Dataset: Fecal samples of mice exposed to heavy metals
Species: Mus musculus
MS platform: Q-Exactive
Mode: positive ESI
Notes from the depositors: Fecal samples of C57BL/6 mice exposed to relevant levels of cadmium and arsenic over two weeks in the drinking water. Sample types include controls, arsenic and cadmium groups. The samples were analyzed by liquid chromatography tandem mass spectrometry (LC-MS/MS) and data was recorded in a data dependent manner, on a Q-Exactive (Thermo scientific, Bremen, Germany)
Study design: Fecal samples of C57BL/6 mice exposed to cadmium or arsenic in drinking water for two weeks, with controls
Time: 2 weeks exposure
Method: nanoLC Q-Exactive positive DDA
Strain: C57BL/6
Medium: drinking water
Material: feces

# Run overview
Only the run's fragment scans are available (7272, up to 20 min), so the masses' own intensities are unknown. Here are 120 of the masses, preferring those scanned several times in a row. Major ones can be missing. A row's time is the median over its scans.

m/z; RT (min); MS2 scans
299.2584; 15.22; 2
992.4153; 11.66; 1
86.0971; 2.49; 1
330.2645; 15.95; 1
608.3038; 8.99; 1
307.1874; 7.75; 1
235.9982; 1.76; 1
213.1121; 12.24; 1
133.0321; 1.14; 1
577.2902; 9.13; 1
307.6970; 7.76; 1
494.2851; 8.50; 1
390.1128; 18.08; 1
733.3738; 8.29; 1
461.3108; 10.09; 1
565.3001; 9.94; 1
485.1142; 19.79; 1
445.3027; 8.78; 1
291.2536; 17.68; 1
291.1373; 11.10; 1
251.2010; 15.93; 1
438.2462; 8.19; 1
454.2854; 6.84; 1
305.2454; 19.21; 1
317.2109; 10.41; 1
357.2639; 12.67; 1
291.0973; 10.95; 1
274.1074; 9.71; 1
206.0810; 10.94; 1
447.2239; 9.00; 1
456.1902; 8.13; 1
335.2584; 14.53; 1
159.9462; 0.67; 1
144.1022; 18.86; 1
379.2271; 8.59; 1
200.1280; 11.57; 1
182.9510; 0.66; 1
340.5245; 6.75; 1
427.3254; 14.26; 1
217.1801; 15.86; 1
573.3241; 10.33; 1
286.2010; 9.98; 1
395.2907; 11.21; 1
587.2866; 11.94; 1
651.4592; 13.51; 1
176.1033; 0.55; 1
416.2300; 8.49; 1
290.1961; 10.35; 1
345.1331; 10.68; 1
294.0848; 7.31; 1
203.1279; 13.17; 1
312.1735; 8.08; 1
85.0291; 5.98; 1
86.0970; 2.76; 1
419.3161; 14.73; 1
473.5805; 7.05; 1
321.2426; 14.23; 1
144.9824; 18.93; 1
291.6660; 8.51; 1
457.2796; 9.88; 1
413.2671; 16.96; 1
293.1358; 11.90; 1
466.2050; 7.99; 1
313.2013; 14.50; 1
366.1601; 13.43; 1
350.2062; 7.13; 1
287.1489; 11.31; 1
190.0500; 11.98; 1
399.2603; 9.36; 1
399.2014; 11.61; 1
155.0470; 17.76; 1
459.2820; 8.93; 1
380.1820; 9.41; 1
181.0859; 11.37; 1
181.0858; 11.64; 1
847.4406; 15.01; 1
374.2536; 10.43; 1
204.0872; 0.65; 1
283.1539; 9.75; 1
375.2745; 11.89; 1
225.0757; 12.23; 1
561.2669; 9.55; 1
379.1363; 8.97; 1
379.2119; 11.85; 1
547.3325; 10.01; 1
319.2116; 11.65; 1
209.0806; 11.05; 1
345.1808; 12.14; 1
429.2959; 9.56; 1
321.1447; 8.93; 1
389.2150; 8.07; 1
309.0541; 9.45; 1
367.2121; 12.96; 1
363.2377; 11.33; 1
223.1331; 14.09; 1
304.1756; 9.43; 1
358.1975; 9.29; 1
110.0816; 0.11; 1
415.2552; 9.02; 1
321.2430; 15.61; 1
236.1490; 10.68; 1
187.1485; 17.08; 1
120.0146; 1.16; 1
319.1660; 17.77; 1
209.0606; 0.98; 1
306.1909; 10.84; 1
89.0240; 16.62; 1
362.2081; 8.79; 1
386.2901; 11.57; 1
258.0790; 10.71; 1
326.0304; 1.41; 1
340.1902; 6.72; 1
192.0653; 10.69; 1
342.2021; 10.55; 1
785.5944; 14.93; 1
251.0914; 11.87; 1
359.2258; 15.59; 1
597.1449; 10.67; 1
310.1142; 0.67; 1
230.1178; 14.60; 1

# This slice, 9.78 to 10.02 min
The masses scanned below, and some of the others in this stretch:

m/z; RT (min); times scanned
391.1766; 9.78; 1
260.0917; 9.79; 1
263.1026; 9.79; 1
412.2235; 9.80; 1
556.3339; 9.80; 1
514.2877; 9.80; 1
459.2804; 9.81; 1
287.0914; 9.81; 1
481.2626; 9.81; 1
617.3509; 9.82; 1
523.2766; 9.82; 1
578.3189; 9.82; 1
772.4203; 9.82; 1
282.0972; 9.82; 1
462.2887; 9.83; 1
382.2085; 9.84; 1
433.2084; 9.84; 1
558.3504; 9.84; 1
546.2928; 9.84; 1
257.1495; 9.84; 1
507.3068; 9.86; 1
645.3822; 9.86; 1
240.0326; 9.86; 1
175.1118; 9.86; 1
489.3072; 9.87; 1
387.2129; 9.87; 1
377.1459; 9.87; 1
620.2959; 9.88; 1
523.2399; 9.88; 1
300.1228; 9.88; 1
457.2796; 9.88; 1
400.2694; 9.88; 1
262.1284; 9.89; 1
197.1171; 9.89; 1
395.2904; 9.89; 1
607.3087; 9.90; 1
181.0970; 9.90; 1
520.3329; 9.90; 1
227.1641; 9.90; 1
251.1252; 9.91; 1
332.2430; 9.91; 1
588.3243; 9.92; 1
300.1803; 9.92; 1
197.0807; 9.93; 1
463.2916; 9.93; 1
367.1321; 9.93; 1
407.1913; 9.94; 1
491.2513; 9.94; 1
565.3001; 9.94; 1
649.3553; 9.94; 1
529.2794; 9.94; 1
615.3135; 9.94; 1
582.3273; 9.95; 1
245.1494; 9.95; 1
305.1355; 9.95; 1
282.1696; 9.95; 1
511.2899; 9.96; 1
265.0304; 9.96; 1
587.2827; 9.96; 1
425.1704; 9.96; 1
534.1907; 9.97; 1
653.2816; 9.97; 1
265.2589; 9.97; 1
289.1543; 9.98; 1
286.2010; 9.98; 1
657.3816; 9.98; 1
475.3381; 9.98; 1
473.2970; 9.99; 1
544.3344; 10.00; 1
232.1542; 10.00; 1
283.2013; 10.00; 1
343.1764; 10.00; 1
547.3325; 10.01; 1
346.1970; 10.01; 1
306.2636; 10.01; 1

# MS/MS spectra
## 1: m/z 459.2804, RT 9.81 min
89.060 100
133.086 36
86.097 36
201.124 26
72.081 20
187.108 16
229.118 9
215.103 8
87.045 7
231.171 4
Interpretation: By mass alone: 89.060 C4H9O2+, 87.045 C4H7O2+, 86.097 C5H12N+, 72.081 C4H10N+.

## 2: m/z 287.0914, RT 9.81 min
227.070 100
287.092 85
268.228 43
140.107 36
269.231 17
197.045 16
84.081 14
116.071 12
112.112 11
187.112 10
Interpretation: Mass differences fit C2H4O2 to 227.070. By mass alone: 116.071 C5H10NO2+, 112.112 C7H14N+, 84.081 C5H10N+.

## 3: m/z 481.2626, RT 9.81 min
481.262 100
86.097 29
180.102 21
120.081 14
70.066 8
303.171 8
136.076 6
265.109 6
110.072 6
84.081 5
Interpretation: By mass alone: 120.081 C8H10N+, 110.072 C5H8N3+, 86.097 C5H12N+, 84.081 C5H10N+, 70.066 C4H8N+.

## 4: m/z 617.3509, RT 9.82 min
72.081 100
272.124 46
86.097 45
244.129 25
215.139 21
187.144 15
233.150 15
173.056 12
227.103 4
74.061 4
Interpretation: The ion is C27H49N6O10+. Confidence 0.93.
Fragment ions: 72.081 C4H10N+ | 74.061 C3H8NO+ | 86.097 C5H12N+ | 173.056 C6H9N2O4+ | 187.144 C9H19N2O2+ | 215.139 C10H19N2O3+ | 227.103 C10H15N2O4+ | 233.150 C10H21N2O4+ | 244.129 C10H18N3O4+

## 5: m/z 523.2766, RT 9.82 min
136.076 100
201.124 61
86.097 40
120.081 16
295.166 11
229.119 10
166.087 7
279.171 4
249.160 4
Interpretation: C25H39N4O8+; most likely C25H38N4O8 as [M+H]+. No structure assigned. Confidence 0.88. Class: Polypeptides.
Fragment ions: 86.097 C5H12N+ | 120.081 C8H10N+ | 136.076 C8H10NO+ | 166.087 C9H12NO2+ | 201.124 C9H17N2O3+ | 229.119 C10H17N2O4+ | 249.160 C14H21N2O2+ | 279.171 C15H23N2O3+ | 295.166 C15H23N2O4+

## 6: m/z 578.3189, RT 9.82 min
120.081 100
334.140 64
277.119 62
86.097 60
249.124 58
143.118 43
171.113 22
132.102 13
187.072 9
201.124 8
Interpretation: C28H44N5O8+; most likely C28H43N5O8 as [M+H]+. No structure assigned. Confidence 0.98. Class: Polypeptides.
Fragment ions: 86.097 C5H12N+ | 120.081 C8H10N+ | 132.102 C6H14NO2+ | 143.118 C7H15N2O+ | 171.113 C8H15N2O2+ | 187.072 C7H11N2O4+ | 201.124 C9H17N2O3+ | 249.124 C13H17N2O3+ | 277.119 C14H17N2O4+ | 334.140 C16H20N3O5+

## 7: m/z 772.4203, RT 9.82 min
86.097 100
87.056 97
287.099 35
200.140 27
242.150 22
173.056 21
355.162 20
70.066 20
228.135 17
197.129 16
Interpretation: By mass alone: 173.056 C6H9N2O4+, 87.056 C3H7N2O+, 86.097 C5H12N+, 70.066 C4H8N+.

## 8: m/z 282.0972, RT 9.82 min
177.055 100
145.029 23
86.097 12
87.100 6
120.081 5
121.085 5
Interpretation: C13H16NO6+; most likely C13H15NO6 as [M+H]+. No structure assigned. Confidence 0.94.
Ranked candidates: COc1cc(C=CC(=O)NC(CO)C(=O)O)ccc1O as [M+H]+ (in silico): 0.18 | 6-(4-hydroxy-3-methoxyphenyl)-2,4-dioxohex-5-enoic acid, COc1cc(C=CC(=O)CC(=O)C(=O)O)ccc1O as [M+NH4]+: 0.05 | something else: 0.77
Fragment ions: 86.097 C5H12N+ (C8H4O6 lost) | 120.081 C8H10N+ (C5H6O6 lost) | 145.029 C9H5O2+ (C4H11NO4 lost) | 177.055 C10H9O3+ (C3H7NO3 lost)

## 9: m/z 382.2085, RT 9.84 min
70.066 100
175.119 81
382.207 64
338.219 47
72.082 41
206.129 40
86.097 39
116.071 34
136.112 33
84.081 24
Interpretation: Mass differences fit CO2 to 338.219. By mass alone: 136.112 C9H14N+, 116.071 C5H10NO2+, 86.097 C5H12N+, 84.081 C5H10N+, 72.082 C4H10N+, 70.066 C4H8N+.

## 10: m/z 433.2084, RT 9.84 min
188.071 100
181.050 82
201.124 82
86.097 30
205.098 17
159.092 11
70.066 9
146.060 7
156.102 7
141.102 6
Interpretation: C21H29N4O6+; most likely C21H28N4O6 as [M+H]+. No structure assigned. Confidence 0.99. Class: Polypeptides.
Ranked candidates for C21H28N4O6 [M+H]+: CCC(C)C(NC(=O)C(N)CC(=O)O)C(=O)NC(Cc1c[nH]c2ccccc12)C(=O)O: 0.19 | CC(C)CC(NC(=O)C(N)CC(=O)O)C(=O)NC(Cc1c[nH]c2ccccc12)C(=O)O: 0.05 | something else: 0.76
Fragment ions: 70.066 C4H8N+ | 86.097 C5H12N+ | 141.102 C7H13N2O+ | 146.060 C9H8NO+ | 156.102 C8H14NO2+ | 159.092 C10H11N2+ | 181.050 C9H9O4+ | 188.071 C11H10NO2+ | 201.124 C9H17N2O3+ | 205.098 C11H13N2O2+

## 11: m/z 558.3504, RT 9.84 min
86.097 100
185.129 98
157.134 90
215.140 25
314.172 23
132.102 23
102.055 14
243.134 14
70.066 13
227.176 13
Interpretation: C26H48N5O8+; most likely C26H47N5O8 as [M+H]+. No structure assigned. Confidence 0.98. Class: Carboxylic acids and derivatives.
Fragment ions: 70.066 C4H8N+ | 86.097 C5H12N+ | 102.055 C4H8NO2+ | 132.102 C6H14NO2+ | 157.134 C8H17N2O+ | 185.129 C9H17N2O2+ | 215.140 C10H19N2O3+ | 227.176 C12H23N2O2+ | 243.134 C11H19N2O4+ | 314.172 C14H24N3O5+

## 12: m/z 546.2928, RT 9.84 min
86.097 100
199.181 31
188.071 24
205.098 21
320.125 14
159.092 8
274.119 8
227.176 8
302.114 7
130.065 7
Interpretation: C27H40N5O7+; most likely C27H39N5O7 as [M+H]+. No structure assigned. Confidence 1.00. Class: Polypeptides.
Fragment ions: 86.097 C5H12N+ | 130.065 C9H8N+ | 159.092 C10H11N2+ | 188.071 C11H10NO2+ | 199.181 C11H23N2O+ | 205.098 C11H13N2O2+ | 227.176 C12H23N2O2+ | 274.119 C14H16N3O3+ | 302.114 C15H16N3O4+ | 320.125 C15H18N3O5+

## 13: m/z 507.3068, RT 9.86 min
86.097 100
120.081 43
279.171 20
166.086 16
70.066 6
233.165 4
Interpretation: Tentative formulas, best first: C27H43N2O7+ 0.48. By mass alone: 120.081 C8H10N+, 86.097 C5H12N+, 70.066 C4H8N+.

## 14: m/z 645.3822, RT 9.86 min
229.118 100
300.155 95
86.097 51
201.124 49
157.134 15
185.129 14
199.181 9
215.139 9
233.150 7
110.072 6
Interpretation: Ion formula probably C29H53N6O10+. Confidence 0.58.
Ranked candidates for C29H52N6O10 [M+H]+: CC(C)CC(NC(=O)C(N)C(C)C)C(=O)NC(C(=O)NC(CC(C)C)C(=O)NC(CC(=O)O)C(=O)NC(CO)C(=O)O)C(C)C: 0.15 | CCC(C)C(NC(=O)C(CC(C)C)NC(=O)C(NC(=O)C(C)N)C(C)O)C(=O)NC(CC(=O)O)C(=O)NC(CC(C)C)C(=O)O: 0.06 | CCC(C)C(NC(=O)C(CC(=O)O)NC(=O)C(NC(=O)C(NC(=O)C(C)NC(=O)C(N)CC(C)C)C(C)CC)C(C)O)C(=O)O (in silico): 0.03 | something else: 0.76
Fragment ions: 86.097 C5H12N+ | 110.072 C5H8N3+ | 157.134 C8H17N2O+ | 185.129 C9H17N2O2+ | 199.181 C11H23N2O+ | 201.124 C9H17N2O3+ | 215.139 C10H19N2O3+

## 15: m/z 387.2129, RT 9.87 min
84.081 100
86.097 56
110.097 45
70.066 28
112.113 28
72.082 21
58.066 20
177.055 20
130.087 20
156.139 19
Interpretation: Tentative formulas, best first: C18H31N2O7+ 0.53. The first would be C18H30N2O7 as [M+H]+. Under C18H31N2O7+: assigned product ions: 177.055 C10H9O3+, 156.139 C9H18NO+, 130.087 C6H12NO2+, 112.113 C7H14N+, 110.097 C7H12N+, 86.097 C5H12N+, 84.081 C5H10N+, 72.082 C4H10N+, 70.066 C4H8N+, 58.066 C3H8N+.

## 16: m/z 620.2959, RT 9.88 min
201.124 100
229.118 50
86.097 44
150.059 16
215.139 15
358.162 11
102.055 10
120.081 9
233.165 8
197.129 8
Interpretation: By mass alone: 120.081 C8H10N+, 102.055 C4H8NO2+, 86.097 C5H12N+.

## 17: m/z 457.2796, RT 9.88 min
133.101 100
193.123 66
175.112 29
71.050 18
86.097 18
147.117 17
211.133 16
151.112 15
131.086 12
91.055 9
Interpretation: By mass alone: 147.117 C11H15+, 133.101 C10H13+, 131.086 C10H11+, 91.055 C7H7+, 86.097 C5H12N+, 71.050 C4H7O+.

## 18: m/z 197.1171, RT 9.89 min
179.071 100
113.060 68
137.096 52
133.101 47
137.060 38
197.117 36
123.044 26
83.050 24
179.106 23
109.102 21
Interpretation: The ion is C11H17O3+. Confidence 0.92.
Fragment ions: 83.050 C5H7O+ (C6H10O2 lost) | 109.102 C8H13+ (C3H4O3 lost) | 113.060 C6H9O2+ (C5H8O lost) | 123.044 C7H7O2+ (C4H10O lost) | 133.101 C10H13+ (CH2O2 + H2O lost) | 137.060 C8H9O2+ (C3H8O lost) | 137.096 C9H13O+ (C2H4O2 lost) | 179.106 C11H15O2+ (H2O lost) | 197.117 C11H17O3+ precursor

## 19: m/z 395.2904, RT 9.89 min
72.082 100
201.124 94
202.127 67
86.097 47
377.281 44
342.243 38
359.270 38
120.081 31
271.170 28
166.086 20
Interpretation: C22H39N2O4+; most likely C22H38N2O4 as [M+H]+. No structure assigned. Confidence 0.86.
Fragment ions: 72.082 C4H10N+ | 86.097 C5H12N+ | 120.081 C8H10N+ | 166.086 C9H12NO2+ | 201.124 C9H17N2O3+ (C13H22O lost) | 342.243 C22H32NO2+ (2 H2O + NH3 lost) | 359.270 C22H35N2O2+ (2 H2O lost) | 377.281 C22H37N2O3+ (H2O lost)

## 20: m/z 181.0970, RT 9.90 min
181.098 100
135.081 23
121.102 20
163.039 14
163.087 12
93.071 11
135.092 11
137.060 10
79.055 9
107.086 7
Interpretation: The ion is C9H13N2O2+. Confidence 0.99.
Fragment ions: 79.055 C6H7+ (C3H6N2O2 lost) | 93.071 C7H9+ (C2H4N2O2 lost) | 107.086 C8H11+ (CH2N2O2 lost) | 135.092 C8H11N2+ (CH2O2 lost) | 137.060 C8H9O2+ (CH4N2 lost) | 163.087 C9H11N2O+ (H2O lost) | 181.098 C9H13N2O2+ precursor

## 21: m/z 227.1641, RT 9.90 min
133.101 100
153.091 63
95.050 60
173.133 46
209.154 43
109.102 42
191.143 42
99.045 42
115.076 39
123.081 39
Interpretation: Mass differences fit H2O to 209.154, 2 H2O to 191.143, 3 H2O to 173.133. By mass alone: 109.102 C8H13+, 99.045 C5H7O2+, 95.050 C6H7O+.

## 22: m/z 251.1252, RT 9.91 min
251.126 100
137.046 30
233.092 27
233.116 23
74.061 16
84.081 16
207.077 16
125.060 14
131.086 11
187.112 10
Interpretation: Mass differences fit H2O to 233.116. By mass alone: 125.060 C7H9O2+, 84.081 C5H10N+, 74.061 C3H8NO+.

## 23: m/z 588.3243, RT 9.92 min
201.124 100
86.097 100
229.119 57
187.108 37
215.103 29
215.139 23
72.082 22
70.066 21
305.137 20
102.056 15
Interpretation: Tentatively CCC(C)C(NC(=O)C(N)CCC(=O)O)C(=O)NC(CC(C)C)C(=O)NC(CC(=O)O)C(=O)NC(C(=O)O)C(C)C or a related isomer (C26H45N5O10, [M+H]+). Confidence 0.51.
Fragment ions: 70.066 C4H8N+ | 72.082 C4H10N+ | 86.097 C5H12N+ | 102.056 C4H8NO2+ | 187.108 C8H15N2O3+ | 201.124 C9H17N2O3+ | 215.103 C9H15N2O4+ | 215.139 C10H19N2O3+ | 229.119 C10H17N2O4+ | 305.137 C12H21N2O7+

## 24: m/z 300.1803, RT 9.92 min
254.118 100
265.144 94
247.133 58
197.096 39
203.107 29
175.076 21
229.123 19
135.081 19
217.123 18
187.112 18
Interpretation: C15H26NO5+; most likely C15H22O5 as [M+NH4]+. No structure assigned. Confidence 0.97.
Fragment ions: 135.081 C9H11O+ (C6H15NO4 lost) | 187.112 C13H15O+ | 197.096 C14H13O+ | 203.107 C13H15O2+ | 217.123 C14H17O2+ | 229.123 C15H17O2+ | 247.133 C15H19O3+ (2 H2O + NH3 lost) | 265.144 C15H21O4+ (H2O + NH3 lost)

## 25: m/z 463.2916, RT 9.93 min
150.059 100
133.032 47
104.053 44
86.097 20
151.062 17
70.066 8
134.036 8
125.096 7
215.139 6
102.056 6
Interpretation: Ion formula probably C23H44NO6S+. The selected precursor is its M+1 isotope peak. Confidence 0.51.

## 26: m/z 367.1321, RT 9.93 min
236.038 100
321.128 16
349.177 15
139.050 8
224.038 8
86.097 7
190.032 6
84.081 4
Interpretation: Tentative formulas, best first: C17H23N2O5S+ 0.73. The first would be C17H22N2O5S as [M+H]+. Under C17H23N2O5S+: fragments: 321.128 C16H21N2O3S+, 236.038 C11H10NO3S+, 224.038 C10H10NO3S+, 190.032 C10H8NOS+, 139.050 C6H7N2O2+, 86.097 C5H12N+, 84.081 C5H10N+. Mass differences fit CH2O2 to 321.128.

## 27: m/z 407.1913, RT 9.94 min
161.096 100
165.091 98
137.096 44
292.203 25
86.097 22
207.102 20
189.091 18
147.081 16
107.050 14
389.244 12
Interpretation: By mass alone: 107.050 C7H7O+, 86.097 C5H12N+.

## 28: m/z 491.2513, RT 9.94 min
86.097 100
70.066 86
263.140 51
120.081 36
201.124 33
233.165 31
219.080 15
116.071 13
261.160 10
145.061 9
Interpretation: Ion formula probably C24H35N4O7+. Confidence 0.86.
Fragment ions: 70.066 C4H8N+ | 86.097 C5H12N+ | 116.071 C5H10NO2+ | 120.081 C8H10N+ | 145.061 C5H9N2O3+ | 201.124 C9H17N2O3+ | 219.080 C14H9N3+• | 233.165 C14H21N2O+ | 261.160 C15H21N2O2+ | 263.140 C14H19N2O3+

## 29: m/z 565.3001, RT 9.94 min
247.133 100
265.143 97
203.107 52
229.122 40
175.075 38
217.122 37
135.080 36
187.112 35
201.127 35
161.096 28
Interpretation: Elutes with scan 24, and together they fit one molecule, C15H22O5, as [M+NH4]+ there and [2M+H]+ here. So this ion is probably C30H45O10+.
Fragment ions: 135.080 C9H11O+ | 161.096 C11H13O+ | 175.075 C11H11O2+ | 187.112 C13H15O+ | 201.127 C14H17O+ | 203.107 C13H15O2+ | 217.122 C14H17O2+ | 229.122 C15H17O2+ | 265.143 C15H21O4+

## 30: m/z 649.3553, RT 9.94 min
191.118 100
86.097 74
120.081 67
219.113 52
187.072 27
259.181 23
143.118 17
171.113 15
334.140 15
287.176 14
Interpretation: Tentatively CC(C)CC(NC(=O)C(Cc1ccccc1)NC(=O)C(C)NC(=O)C(C)NC(=O)C(CC(C)C)NC(=O)C(N)CC(=O)O)C(=O)O or a related isomer (C31H48N6O9, [M+H]+). Confidence 0.50. Class: Polypeptides.
Fragment ions: 86.097 C5H12N+ | 120.081 C8H10N+ | 143.118 C7H15N2O+ | 171.113 C8H15N2O2+ | 187.072 C7H11N2O4+ | 191.118 C11H15N2O+ | 219.113 C12H15N2O2+ | 259.181 C16H23N2O+ | 287.176 C17H23N2O2+ | 334.140 C16H20N3O5+

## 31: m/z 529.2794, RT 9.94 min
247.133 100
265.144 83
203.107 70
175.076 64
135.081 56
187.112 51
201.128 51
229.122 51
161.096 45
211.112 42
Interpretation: Possibly a dimer of the ion at 265.144.

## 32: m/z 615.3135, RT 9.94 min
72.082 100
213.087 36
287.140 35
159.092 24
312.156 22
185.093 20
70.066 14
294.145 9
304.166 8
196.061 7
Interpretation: Ion formula probably C25H43N8O10+. Another ion of the same compound would help confirm this. Confidence 0.61.
Fragment ions: 70.066 C4H8N+ | 72.082 C4H10N+ | 159.092 C10H11N2+ | 185.093 C8H13N2O3+ | 196.061 C9H10NO4+ | 213.087 C9H13N2O4+ | 287.140 C16H19N2O3+ | 294.145 C14H20N3O4+ | 304.166 C16H22N3O3+ | 312.156 C14H22N3O5+

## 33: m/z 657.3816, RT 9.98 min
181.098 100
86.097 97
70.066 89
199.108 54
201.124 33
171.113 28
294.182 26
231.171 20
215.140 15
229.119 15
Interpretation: Tentative formulas, best first: C29H57N2O14+ 0.21. By mass alone: 86.097 C5H12N+, 70.066 C4H8N+.

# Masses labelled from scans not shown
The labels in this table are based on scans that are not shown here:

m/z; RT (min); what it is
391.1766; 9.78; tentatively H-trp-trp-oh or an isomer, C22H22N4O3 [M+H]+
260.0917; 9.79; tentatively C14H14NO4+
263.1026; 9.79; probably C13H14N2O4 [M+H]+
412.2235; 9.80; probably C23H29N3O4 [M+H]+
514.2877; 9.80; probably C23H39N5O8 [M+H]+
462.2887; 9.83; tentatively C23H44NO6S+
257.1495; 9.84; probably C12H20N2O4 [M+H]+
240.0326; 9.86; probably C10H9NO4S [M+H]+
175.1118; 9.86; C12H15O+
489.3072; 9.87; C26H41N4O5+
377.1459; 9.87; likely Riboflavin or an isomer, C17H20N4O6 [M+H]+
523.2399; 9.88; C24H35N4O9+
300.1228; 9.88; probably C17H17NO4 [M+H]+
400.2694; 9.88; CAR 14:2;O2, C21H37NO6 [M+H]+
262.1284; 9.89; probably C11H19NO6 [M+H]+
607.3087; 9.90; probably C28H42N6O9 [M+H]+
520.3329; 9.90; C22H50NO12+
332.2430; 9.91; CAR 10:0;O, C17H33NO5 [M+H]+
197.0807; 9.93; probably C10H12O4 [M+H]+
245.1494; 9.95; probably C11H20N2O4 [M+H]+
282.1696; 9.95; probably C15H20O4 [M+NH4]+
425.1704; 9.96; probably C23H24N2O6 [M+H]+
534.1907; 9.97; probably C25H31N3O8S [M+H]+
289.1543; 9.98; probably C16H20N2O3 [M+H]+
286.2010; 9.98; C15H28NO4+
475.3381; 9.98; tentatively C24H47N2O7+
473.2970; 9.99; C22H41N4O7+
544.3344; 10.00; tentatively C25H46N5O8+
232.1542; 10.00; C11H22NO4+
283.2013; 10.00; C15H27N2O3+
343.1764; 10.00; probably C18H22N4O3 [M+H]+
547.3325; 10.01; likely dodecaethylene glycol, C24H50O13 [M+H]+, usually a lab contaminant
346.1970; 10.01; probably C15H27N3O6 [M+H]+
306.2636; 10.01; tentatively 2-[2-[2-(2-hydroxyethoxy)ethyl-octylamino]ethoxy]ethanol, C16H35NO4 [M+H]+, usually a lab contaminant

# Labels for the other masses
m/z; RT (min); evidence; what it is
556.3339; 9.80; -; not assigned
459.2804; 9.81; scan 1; not assigned
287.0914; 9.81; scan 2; not assigned
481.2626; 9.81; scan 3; not assigned
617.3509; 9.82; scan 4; C27H49N6O10+
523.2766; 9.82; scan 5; probably C25H38N4O8 [M+H]+
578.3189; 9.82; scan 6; probably C28H43N5O8 [M+H]+
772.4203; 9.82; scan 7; not assigned
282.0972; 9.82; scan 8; probably C13H15NO6 [M+H]+
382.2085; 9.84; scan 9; not assigned
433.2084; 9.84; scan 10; probably C21H28N4O6 [M+H]+
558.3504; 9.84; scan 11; probably C26H47N5O8 [M+H]+
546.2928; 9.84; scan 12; probably C27H39N5O7 [M+H]+
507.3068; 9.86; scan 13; not assigned
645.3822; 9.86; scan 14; tentatively C29H53N6O10+
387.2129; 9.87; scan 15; not assigned
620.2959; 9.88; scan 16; not assigned
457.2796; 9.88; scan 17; not assigned
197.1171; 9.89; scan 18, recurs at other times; C11H17O3+ (perhaps background, or a peak's tail)
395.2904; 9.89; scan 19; probably C22H38N2O4 [M+H]+
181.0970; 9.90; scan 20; C9H13N2O2+
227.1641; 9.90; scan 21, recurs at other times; not assigned (perhaps background, or a peak's tail)
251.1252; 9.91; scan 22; not assigned
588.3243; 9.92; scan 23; tentatively CCC(C)C(NC(=O)C(N)CCC(=O)O)C(=O)NC(CC(C)C)C(=O)NC(CC(=O)O)C(=O)NC(C(=O)O)C(C)C or an isomer, C26H45N5O10 [M+H]+
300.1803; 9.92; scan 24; probably C15H22O5 [M+NH4]+
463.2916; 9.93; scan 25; perhaps an isotope peak of C23H44NO6S+
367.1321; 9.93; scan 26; not assigned
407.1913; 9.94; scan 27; not assigned
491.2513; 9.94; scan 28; tentatively C24H35N4O7+
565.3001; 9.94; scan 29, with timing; probably [2M+H]+ of the molecule that gives 300.1803 (C15H22O5)
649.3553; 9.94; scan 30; tentatively CC(C)CC(NC(=O)C(Cc1ccccc1)NC(=O)C(C)NC(=O)C(C)NC(=O)C(CC(C)C)NC(=O)C(N)CC(=O)O)C(=O)O or an isomer, C31H48N6O9 [M+H]+
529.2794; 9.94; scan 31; not assigned
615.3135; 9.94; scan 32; tentatively C25H43N8O10+
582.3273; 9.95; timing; probably [2M+NH4]+ of the molecule that gives 300.1803 (C15H22O5)
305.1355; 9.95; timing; probably [M+Na]+ of the molecule that gives 300.1803 (C15H22O5)
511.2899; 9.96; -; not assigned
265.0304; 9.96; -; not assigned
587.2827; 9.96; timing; probably [2M+Na]+ of the molecule that gives 300.1803 (C15H22O5)
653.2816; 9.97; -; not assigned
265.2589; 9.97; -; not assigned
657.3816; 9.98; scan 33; not assigned

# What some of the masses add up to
- At 9.92 min, 5 masses probably come from one molecule, C15H22O5: 300.1803 [M+NH4]+, 305.1355 [M+Na]+, 565.3001 [2M+H]+, 587.2827 [2M+Na]+ and 582.3273 [2M+NH4]+.